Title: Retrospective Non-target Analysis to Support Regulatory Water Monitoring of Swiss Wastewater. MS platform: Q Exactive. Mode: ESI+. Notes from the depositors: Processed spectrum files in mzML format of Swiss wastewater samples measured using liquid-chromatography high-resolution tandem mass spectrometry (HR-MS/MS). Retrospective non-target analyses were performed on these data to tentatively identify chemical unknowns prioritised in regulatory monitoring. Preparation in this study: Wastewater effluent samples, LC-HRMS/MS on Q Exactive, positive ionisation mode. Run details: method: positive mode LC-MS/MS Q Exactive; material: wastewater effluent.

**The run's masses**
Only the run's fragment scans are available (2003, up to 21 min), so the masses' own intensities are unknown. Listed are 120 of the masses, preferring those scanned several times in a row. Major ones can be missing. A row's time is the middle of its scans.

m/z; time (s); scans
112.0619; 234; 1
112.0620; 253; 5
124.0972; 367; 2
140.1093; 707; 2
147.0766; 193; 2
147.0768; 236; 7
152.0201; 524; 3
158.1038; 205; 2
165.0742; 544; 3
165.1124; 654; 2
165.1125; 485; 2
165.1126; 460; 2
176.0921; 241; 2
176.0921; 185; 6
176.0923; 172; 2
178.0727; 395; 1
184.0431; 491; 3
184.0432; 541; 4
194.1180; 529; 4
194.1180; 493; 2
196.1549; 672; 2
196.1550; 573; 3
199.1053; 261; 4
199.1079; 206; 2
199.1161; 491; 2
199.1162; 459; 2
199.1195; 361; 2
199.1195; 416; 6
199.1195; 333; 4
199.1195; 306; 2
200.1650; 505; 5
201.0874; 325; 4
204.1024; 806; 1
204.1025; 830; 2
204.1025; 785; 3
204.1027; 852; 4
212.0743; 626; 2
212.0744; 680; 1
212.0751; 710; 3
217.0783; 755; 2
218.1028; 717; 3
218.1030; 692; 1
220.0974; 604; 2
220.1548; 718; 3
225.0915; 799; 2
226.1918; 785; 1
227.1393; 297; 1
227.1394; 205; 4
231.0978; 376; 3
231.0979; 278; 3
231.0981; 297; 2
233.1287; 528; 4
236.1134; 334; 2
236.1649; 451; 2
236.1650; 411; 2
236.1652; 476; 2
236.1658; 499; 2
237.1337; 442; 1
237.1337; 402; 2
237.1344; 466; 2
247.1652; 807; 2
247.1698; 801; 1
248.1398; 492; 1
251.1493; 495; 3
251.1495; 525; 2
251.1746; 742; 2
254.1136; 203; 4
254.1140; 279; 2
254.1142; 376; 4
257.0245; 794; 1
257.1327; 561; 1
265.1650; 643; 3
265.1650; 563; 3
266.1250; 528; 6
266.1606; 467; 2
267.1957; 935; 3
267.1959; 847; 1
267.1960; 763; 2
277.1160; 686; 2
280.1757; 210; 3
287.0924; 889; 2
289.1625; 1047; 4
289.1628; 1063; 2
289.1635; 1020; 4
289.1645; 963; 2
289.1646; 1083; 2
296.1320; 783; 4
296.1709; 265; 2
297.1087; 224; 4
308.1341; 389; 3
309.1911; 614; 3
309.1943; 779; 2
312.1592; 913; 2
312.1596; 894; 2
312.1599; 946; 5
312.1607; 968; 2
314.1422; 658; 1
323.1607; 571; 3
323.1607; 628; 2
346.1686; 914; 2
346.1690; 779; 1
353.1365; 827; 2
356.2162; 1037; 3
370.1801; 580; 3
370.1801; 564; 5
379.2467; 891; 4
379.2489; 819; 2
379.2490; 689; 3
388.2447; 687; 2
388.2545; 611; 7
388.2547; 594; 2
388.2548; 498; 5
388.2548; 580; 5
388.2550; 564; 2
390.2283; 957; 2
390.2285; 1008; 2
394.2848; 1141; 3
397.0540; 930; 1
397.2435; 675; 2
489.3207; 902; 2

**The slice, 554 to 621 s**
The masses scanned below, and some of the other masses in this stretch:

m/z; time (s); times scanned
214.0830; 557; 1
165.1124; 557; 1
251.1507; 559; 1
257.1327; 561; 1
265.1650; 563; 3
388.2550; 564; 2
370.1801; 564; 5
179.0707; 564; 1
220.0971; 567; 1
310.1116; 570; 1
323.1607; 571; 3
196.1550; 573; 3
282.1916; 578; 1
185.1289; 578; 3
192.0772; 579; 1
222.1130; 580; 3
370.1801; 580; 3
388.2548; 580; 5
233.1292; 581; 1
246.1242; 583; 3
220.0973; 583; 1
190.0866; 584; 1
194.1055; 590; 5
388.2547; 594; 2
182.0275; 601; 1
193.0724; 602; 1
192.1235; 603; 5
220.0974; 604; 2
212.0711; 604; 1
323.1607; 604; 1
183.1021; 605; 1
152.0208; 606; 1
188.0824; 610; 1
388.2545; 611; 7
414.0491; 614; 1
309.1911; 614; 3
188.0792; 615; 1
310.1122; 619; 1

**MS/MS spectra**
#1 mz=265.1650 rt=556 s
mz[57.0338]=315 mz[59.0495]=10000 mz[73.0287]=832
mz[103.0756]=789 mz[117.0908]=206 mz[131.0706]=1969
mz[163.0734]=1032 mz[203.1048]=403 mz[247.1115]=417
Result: C12H25O6+; most likely C12H24O6 as [M+H]+. No structure assigned. Confidence 0.95.
Assigned peaks:
- 59.0495 C3H7O+
- 73.0287 C3H5O2+ (C9H20O4 lost)
- 103.0756 C5H11O2+ (C7H14O4 lost)
- 131.0706 C6H11O3+ (C6H14O3 lost)

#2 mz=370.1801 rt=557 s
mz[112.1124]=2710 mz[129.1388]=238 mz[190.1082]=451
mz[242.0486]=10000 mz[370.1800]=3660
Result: [M+H]+ of C17H27N3O4S: Amisulpride, CCN1CCCC1CNC(=O)c1cc(S(=O)(=O)CC)c(N)cc1OC. Confidence 0.90.
Assigned peaks:
- 112.1124 C7H14N+ (*CC1CCCN1CC)
- 190.1082 C8H16NO4+ (C9H12N2S lost)
- 242.0486 C10H12NO4S+ (*C(=O)c1cc(S(=O)(=O)CC)c(N)cc1OC)
- 370.1800 C17H28N3O4S+ (precursor)
Structure candidates for C17H27N3O4S [M+H]+, most likely first:
- Amisulpride, CCN1CCCC1CNC(=O)c1cc(S(=O)(=O)CC)c(N)cc1OC 0.90
- none of these 0.10

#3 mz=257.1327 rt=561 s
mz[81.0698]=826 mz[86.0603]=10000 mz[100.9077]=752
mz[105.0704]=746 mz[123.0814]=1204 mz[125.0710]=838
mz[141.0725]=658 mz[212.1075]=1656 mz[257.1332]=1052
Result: Candidate ion formulas, none certain: C12H21N2O2S+, score 0.65. If right, neutral C12H20N2O2S, [M+H]+. If C12H21N2O2S+: assigned product ions: 125.0710 C6H9N2O+, 123.0814 C8H11O+, 105.0704 C8H9+, 86.0603 C4H8NO+, 81.0698 C6H9+.

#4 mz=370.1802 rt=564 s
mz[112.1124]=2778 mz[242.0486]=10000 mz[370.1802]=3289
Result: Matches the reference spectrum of Amisulpride. Formula C17H27N3O4S, ion [M+H]+, structure CCN1CCCC1CNC(=O)c1cc(S(=O)(=O)CC)c(N)cc1OC.
Assigned peaks:
- 112.1124 C7H14N+ (*CC1CCCN1CC)
- 242.0486 C10H12NO4S+ (*C(=O)c1cc(S(=O)(=O)CC)c(N)cc1OC)
- 370.1802 C17H28N3O4S+ (precursor)

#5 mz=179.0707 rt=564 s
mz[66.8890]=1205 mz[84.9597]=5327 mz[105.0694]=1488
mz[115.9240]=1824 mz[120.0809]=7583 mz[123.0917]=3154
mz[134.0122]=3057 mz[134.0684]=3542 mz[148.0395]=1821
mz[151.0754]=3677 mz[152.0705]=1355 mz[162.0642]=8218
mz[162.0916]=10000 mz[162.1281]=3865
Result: Precursor loses CO to 151.0754, C2H7N to 134.0122, C2H2O3 to 105.0694. Small ions: 148.0395 C8H6NO2+.

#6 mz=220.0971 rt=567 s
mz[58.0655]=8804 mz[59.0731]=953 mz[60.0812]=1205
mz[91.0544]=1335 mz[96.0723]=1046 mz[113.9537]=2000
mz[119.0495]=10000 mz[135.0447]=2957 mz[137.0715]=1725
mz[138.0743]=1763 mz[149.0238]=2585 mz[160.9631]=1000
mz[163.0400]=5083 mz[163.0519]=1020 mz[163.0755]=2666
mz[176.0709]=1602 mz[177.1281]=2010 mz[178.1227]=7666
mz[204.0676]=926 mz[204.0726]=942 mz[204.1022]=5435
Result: Ion formula C12H14NO3+; adduct and structure open. Confidence 0.98.
Assigned peaks:
- 58.0655 C3H8N+ (C9H6O3 lost)
- 91.0544 C7H7+ (C5H7NO3 lost)
- 119.0495 C8H7O+ (C4H7NO2 lost)
- 135.0447 C8H7O2+ (C4H7NO lost)
- 149.0238 C8H5O3+ (C4H9N lost)
- 163.0400 C9H7O3+ (C3H7N lost)
- 163.0755 C10H11O2+ (C2H3NO lost)
- 176.0709 C10H10NO2+ (C2H4O lost)

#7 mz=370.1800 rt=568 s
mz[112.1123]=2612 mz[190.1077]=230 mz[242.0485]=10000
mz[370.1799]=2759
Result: [M+H]+ of C17H27N3O4S: Amisulpride, CCN1CCCC1CNC(=O)c1cc(S(=O)(=O)CC)c(N)cc1OC. Confidence 0.90. Likely class: Benzene and substituted derivatives.
Assigned peaks:
- 112.1123 C7H14N+ (*CC1CCCN1CC)
- 242.0485 C10H12NO4S+ (*C(=O)c1cc(S(=O)(=O)CC)c(N)cc1OC)
- 370.1799 C17H28N3O4S+ (precursor)
Structure candidates for C17H27N3O4S [M+H]+, most likely first:
- Amisulpride, CCN1CCCC1CNC(=O)c1cc(S(=O)(=O)CC)c(N)cc1OC 0.90
- none of these 0.10

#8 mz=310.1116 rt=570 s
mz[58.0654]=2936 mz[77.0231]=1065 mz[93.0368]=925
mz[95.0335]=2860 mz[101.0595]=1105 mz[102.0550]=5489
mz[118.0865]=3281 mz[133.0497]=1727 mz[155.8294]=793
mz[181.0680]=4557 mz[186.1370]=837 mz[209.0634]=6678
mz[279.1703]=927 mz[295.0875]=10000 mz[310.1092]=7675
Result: C15H20NO4S+; most likely C15H19NO4S as [M+H]+. No structure assigned. Confidence 0.77.
Assigned peaks:
- 58.0654 C3H8N+
- 77.0231 C2H5O3+
- 93.0368 C3H9OS+
- 95.0335 C2H7O4+
- 101.0595 C5H9O2+
- 102.0550 C4H8NO2+
- 118.0865 C5H12NO2+ (C10H8O2S lost)
- 133.0497 C5H9O4+ (C10H11NS lost)
- 181.0680 C10H13OS+ (C5H7NO3 lost)
- 209.0634 C11H13O2S+ (C4H7NO2 lost)
- 295.0875 C14H17NO4S+•
- 310.1092 C15H20NO4S+ (precursor)

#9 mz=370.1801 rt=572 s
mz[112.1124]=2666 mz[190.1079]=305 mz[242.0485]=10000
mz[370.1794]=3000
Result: [M+H]+ of C17H27N3O4S: Amisulpride, CCN1CCCC1CNC(=O)c1cc(S(=O)(=O)CC)c(N)cc1OC. Confidence 0.90. Likely class: Benzene and substituted derivatives.
Assigned peaks:
- 112.1124 C7H14N+ (*CC1CCCN1CC)
- 242.0485 C10H12NO4S+ (*C(=O)c1cc(S(=O)(=O)CC)c(N)cc1OC)
- 370.1794 C17H28N3O4S+ (precursor)
Structure candidates for C17H27N3O4S [M+H]+, most likely first:
- Amisulpride, CCN1CCCC1CNC(=O)c1cc(S(=O)(=O)CC)c(N)cc1OC 0.90
- none of these 0.10

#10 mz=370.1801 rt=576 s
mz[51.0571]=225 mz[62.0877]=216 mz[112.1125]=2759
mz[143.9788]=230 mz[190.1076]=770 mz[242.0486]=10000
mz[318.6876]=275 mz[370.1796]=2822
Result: [M+H]+ of C17H27N3O4S: Amisulpride, CCN1CCCC1CNC(=O)c1cc(S(=O)(=O)CC)c(N)cc1OC. Confidence 0.90. Likely class: Benzene and substituted derivatives.
Assigned peaks:
- 112.1125 C7H14N+ (*CC1CCCN1CC)
- 190.1076 C8H16NO4+ (C9H12N2S lost)
- 242.0486 C10H12NO4S+ (*C(=O)c1cc(S(=O)(=O)CC)c(N)cc1OC)
- 370.1796 C17H28N3O4S+ (precursor)
Structure candidates for C17H27N3O4S [M+H]+, most likely first:
- Amisulpride, CCN1CCCC1CNC(=O)c1cc(S(=O)(=O)CC)c(N)cc1OC 0.90
- none of these 0.10

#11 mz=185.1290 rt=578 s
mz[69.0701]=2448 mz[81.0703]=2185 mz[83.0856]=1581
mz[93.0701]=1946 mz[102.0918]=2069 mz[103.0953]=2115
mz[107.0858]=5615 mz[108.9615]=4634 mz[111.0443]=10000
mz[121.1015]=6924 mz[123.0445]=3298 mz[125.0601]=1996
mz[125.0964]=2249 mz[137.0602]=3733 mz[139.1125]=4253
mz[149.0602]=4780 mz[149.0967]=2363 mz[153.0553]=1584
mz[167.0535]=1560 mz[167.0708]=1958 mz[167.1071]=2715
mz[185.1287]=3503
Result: Tentative composition C9H17N2O2+. A better scan would help confirm this.

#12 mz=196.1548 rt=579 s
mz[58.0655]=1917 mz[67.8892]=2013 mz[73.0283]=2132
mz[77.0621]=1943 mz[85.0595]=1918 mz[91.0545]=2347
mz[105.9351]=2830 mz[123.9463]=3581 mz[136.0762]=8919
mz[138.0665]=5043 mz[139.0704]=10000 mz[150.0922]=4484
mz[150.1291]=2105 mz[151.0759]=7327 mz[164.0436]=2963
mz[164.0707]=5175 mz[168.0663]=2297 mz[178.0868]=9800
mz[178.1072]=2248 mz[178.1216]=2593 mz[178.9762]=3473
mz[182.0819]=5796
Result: Ion formula C8H22NO4+; adduct and structure open. A better scan would help confirm this.

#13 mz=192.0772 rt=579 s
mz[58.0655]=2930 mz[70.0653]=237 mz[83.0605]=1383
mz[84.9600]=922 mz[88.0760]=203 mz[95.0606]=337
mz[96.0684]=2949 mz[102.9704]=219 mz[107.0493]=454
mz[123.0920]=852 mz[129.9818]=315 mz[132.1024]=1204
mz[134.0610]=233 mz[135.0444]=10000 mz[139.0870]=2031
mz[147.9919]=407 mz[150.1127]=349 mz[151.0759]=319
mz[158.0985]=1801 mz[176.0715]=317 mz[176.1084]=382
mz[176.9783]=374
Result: C9H10N3O2+; most likely C9H9N3O2 as [M+H]+. No structure assigned. Confidence 0.77.
Assigned peaks:
- 83.0605 C4H7N2+ (C5H3NO2 lost)
- 107.0493 C7H7O+ (C2H3N3O lost)
- 135.0444 C8H7O2+ (CH3N3 lost)

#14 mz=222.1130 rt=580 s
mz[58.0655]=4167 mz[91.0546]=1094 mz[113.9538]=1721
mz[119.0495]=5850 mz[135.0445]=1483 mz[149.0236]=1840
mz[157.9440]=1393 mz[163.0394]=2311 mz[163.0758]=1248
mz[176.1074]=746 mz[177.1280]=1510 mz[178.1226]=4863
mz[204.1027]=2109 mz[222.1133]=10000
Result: Ion formula C12H16NO3+; adduct and structure open. Confidence 0.99.
Assigned peaks:
- 58.0655 C3H8N+ (C9H8O3 lost)
- 91.0546 C7H7+ (C5H9NO3 lost)
- 119.0495 C8H7O+ (C4H9NO2 lost)
- 135.0445 C8H7O2+ (C4H9NO lost)
- 149.0236 C8H5O3+ (C4H11N lost)
- 163.0394 C9H7O3+ (C3H9N lost)
- 163.0758 C10H11O2+ (C2H5NO lost)
- 176.1074 C11H14NO+ (CH2O2 lost)
- 178.1226 C11H16NO+ (CO2 lost)
- 204.1027 C12H14NO2+ (H2O lost)
- 222.1133 C12H16NO3+ (precursor)

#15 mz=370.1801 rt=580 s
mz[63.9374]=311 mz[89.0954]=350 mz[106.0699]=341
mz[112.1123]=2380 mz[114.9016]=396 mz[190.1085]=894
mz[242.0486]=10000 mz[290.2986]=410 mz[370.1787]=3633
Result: [M+H]+ of C17H27N3O4S: Amisulpride, CCN1CCCC1CNC(=O)c1cc(S(=O)(=O)CC)c(N)cc1OC. Confidence 0.90.
Assigned peaks:
- 112.1123 C7H14N+ (*CC1CCCN1CC)
- 190.1085 C8H16NO4+ (C9H12N2S lost)
- 242.0486 C10H12NO4S+ (*C(=O)c1cc(S(=O)(=O)CC)c(N)cc1OC)
- 370.1787 C17H28N3O4S+ (precursor)
Structure candidates for C17H27N3O4S [M+H]+, most likely first:
- Amisulpride, CCN1CCCC1CNC(=O)c1cc(S(=O)(=O)CC)c(N)cc1OC 0.90
- none of these 0.10

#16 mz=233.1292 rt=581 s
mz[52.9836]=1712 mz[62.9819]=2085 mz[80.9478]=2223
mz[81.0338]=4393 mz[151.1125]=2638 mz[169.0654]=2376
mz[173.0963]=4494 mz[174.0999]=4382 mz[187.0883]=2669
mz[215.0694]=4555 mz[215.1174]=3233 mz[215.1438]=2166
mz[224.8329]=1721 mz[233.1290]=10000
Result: Tentative composition C13H17N2O2+. A better scan would help confirm this.

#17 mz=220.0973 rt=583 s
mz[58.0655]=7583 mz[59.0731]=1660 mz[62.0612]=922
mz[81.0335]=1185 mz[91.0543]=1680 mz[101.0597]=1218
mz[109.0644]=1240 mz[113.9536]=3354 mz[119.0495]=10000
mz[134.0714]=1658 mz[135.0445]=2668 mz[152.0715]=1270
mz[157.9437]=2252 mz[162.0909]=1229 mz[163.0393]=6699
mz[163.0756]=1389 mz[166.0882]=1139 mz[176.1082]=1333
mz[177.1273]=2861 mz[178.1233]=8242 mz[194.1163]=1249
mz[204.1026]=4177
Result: Ion formula C12H14NO3+; adduct and structure open. Confidence 0.98.
Assigned peaks:
- 58.0655 C3H8N+ (C9H6O3 lost)
- 62.0612 C2H8NO+ (C10H6O2 lost)
- 81.0335 C5H5O+ (C7H9NO2 lost)
- 91.0543 C7H7+ (C5H7NO3 lost)
- 101.0597 C5H9O2+ (C7H5NO lost)
- 109.0644 C7H9O+ (C5H5NO2 lost)
- 119.0495 C8H7O+ (C4H7NO2 lost)
- 135.0445 C8H7O2+ (C4H7NO lost)
- 152.0715 C8H10NO2+ (C4H4O lost)
- 162.0909 C10H12NO+ (C2H2O2 lost)
- 163.0393 C9H7O3+ (C3H7N lost)
- 163.0756 C10H11O2+ (C2H3NO lost)
- 176.1082 C11H14NO+ (CO2 lost)

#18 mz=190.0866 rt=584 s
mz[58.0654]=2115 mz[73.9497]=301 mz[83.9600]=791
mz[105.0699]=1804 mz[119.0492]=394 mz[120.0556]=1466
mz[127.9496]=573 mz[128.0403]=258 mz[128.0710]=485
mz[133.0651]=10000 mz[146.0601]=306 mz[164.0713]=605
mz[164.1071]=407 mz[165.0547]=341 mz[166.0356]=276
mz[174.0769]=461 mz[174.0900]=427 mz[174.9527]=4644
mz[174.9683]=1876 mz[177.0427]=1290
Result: Small ions: 120.0556 C6H6N3+, 105.0699 C8H9+, 58.0654 C3H8N+.

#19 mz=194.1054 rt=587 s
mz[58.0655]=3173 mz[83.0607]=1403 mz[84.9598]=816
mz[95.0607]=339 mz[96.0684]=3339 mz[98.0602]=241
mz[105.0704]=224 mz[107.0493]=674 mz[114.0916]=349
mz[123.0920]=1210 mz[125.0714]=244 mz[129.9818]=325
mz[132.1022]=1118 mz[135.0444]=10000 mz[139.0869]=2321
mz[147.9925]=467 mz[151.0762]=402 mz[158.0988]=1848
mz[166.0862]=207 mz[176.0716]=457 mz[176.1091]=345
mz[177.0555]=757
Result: Small ions: 139.0869 C7H11N2O+, 123.0920 C7H11N2+, 83.0607 C4H7N2+, 58.0655 C3H8N+.

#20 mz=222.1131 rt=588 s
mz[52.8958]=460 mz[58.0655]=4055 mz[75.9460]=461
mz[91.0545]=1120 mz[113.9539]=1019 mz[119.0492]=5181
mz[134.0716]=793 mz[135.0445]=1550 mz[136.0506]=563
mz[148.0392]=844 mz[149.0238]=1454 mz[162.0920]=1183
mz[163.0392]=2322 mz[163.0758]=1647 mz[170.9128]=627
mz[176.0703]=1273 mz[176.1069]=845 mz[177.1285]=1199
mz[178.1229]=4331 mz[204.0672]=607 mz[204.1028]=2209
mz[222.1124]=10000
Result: Ion formula C12H16NO3+; adduct and structure open. Confidence 0.99.
Assigned peaks:
- 58.0655 C3H8N+ (C9H8O3 lost)
- 91.0545 C7H7+ (C5H9NO3 lost)
- 119.0492 C8H7O+ (C4H9NO2 lost)
- 135.0445 C8H7O2+ (C4H9NO lost)
- 148.0392 C8H6NO2+ (C4H10O lost)
- 149.0238 C8H5O3+ (C4H11N lost)
- 162.0920 C10H12NO+ (C2H4O2 lost)
- 163.0392 C9H7O3+ (C3H9N lost)
- 163.0758 C10H11O2+ (C2H5NO lost)
- 176.0703 C10H10NO2+ (C2H6O lost)
- 176.1069 C11H14NO+ (CH2O2 lost)
- 178.1229 C11H16NO+ (CO2 lost)
- 204.1028 C12H14NO2+ (H2O lost)
- 222.1124 C12H16NO3+ (precursor)

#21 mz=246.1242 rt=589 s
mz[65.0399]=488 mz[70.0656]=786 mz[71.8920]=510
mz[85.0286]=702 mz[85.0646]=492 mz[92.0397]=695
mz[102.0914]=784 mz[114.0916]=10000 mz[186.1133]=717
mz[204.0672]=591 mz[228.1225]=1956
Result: Candidate ion formulas, none certain: C13H16N3O2+, score 0.76. If right, neutral C13H15N3O2, [M+H]+. If C13H16N3O2+: peaks explained: 114.0916 C6H12NO+, 102.0914 C5H12NO+, 85.0646 C5H9O+, 85.0286 C4H5O2+, 70.0656 C4H8N+.

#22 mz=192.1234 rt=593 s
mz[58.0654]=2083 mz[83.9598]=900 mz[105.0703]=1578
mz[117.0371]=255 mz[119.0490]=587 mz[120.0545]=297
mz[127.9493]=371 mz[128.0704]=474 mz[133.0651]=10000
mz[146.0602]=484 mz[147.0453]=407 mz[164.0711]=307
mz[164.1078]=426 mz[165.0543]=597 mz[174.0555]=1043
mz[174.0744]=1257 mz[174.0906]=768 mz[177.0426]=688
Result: Tentative composition C8H18NO4+. The call may need more than this one scan.

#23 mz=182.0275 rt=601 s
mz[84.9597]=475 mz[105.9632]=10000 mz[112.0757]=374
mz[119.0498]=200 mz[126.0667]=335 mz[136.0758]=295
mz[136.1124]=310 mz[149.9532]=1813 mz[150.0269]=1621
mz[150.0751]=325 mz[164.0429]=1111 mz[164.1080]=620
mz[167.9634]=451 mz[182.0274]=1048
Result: Probably not a sample metabolite as such: calcium adduct ion, CaC2H12N3O2S+. Confidence 0.58.

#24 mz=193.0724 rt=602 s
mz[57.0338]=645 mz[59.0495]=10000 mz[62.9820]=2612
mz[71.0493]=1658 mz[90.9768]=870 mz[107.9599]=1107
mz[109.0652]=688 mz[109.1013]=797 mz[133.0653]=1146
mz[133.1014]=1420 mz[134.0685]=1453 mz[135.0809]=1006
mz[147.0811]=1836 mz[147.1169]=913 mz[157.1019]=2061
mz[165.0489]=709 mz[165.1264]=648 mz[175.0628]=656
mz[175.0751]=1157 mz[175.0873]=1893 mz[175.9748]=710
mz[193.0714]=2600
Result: Small ions: 135.0809 C9H11O+, 71.0493 C4H7O+, 59.0495 C3H7O+, 57.0338 C3H5O+. Candidate ion formulas, none certain: C8H9N4O2+, score 0.15.

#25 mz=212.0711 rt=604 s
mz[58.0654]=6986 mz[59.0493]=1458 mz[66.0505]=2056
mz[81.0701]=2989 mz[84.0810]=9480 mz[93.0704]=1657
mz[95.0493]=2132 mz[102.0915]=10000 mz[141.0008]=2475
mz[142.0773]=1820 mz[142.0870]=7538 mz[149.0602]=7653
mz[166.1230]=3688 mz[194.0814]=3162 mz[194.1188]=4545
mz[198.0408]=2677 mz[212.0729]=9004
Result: Small ions: 59.0493 C3H7O+, 58.0654 C3H8N+.

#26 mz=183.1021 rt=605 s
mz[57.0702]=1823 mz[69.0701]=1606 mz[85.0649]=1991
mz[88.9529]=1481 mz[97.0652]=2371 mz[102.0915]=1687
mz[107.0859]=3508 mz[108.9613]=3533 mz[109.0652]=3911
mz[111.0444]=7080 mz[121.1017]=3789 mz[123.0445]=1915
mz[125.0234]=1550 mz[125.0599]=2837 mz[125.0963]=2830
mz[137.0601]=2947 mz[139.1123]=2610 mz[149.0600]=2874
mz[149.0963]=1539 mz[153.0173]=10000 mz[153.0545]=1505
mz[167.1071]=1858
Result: C10H15O3+; most likely C10H14O3 as [M+H]+. No structure assigned. Confidence 0.85.
Assigned peaks:
- 57.0702 C4H9+ (C6H6O3 lost)
- 69.0701 C5H9+ (C5H6O3 lost)
- 85.0649 C5H9O+ (C5H6O2 lost)
- 97.0652 C6H9O+ (C4H6O2 lost)
- 107.0859 C8H11+ (C2H4O3 lost)
- 109.0652 C7H9O+ (C3H6O2 lost)
- 111.0444 C6H7O2+ (C4H8O lost)
- 121.1017 C9H13+ (CH2O3 lost)
- 123.0445 C7H7O2+ (C3H8O lost)
- 125.0234 C6H5O3+ (C4H10 lost)
- 125.0599 C7H9O2+ (C3H6O lost)
- 125.0963 C8H13O+ (C2H2O2 lost)
- 137.0601 C8H9O2+ (C2H6O lost)
- 139.1123 C9H15O+ (CO2 lost)
- 149.0600 C9H9O2+
- 153.0545 C8H9O3+ (C2H6 lost)
Structure candidates for C10H14O3 [M+H]+, most likely first:
- 4-(Ethoxymethyl)-2-methoxyphenol, CCOCc1ccc(O)c(OC)c1 0.12
- erythro anethole glycol, COc1ccc(C(O)C(C)O)cc1 0.03
- none of these 0.85

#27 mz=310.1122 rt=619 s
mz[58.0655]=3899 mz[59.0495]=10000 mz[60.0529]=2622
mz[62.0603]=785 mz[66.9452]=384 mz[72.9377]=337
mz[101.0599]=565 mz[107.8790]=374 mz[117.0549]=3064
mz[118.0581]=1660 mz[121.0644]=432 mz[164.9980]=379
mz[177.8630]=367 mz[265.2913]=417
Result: Small ions: 117.0549 C5H9O3+, 101.0599 C5H9O2+, 62.0603 C2H8NO+, 59.0495 C3H7O+, 58.0655 C3H8N+. Candidate ion formulas, none certain: C15H20NO4S+, score 0.34.

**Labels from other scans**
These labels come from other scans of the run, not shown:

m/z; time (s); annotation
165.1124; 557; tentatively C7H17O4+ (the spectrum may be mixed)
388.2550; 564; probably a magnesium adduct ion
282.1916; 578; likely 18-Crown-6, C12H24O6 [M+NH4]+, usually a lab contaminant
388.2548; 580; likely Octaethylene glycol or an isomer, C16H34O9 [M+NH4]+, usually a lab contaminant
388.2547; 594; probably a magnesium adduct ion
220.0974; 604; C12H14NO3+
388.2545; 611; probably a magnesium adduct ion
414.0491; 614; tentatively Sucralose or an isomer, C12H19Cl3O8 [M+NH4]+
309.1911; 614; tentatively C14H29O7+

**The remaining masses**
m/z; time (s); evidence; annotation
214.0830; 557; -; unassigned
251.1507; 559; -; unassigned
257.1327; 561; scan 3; unassigned
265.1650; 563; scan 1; probably C12H24O6 [M+H]+
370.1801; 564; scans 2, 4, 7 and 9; Amisulpride, C17H27N3O4S [M+H]+
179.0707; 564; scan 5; unassigned
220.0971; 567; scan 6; C12H14NO3+
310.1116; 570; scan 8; probably C15H19NO4S [M+H]+
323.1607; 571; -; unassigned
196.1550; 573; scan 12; probably C8H22NO4+
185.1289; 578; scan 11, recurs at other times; tentatively C9H17N2O2+ (perhaps background, or a peak's tail)
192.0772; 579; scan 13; probably C9H9N3O2 [M+H]+
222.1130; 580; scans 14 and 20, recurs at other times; C12H16NO3+ (perhaps background, or a peak's tail)
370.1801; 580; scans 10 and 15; Amisulpride, C17H27N3O4S [M+H]+
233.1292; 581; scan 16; tentatively C13H17N2O2+
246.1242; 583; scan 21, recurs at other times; unassigned (perhaps background, or a peak's tail)
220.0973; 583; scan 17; C12H14NO3+
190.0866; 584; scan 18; unassigned
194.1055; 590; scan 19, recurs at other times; unassigned (perhaps background, or a peak's tail)
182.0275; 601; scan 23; probably a calcium adduct ion
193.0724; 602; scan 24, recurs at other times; unassigned (perhaps background, or a peak's tail)
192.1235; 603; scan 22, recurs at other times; tentatively C8H18NO4+ (perhaps background, or a peak's tail)
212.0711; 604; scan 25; unassigned
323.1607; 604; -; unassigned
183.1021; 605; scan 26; probably C10H14O3 [M+H]+
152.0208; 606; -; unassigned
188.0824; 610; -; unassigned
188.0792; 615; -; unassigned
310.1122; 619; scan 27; unassigned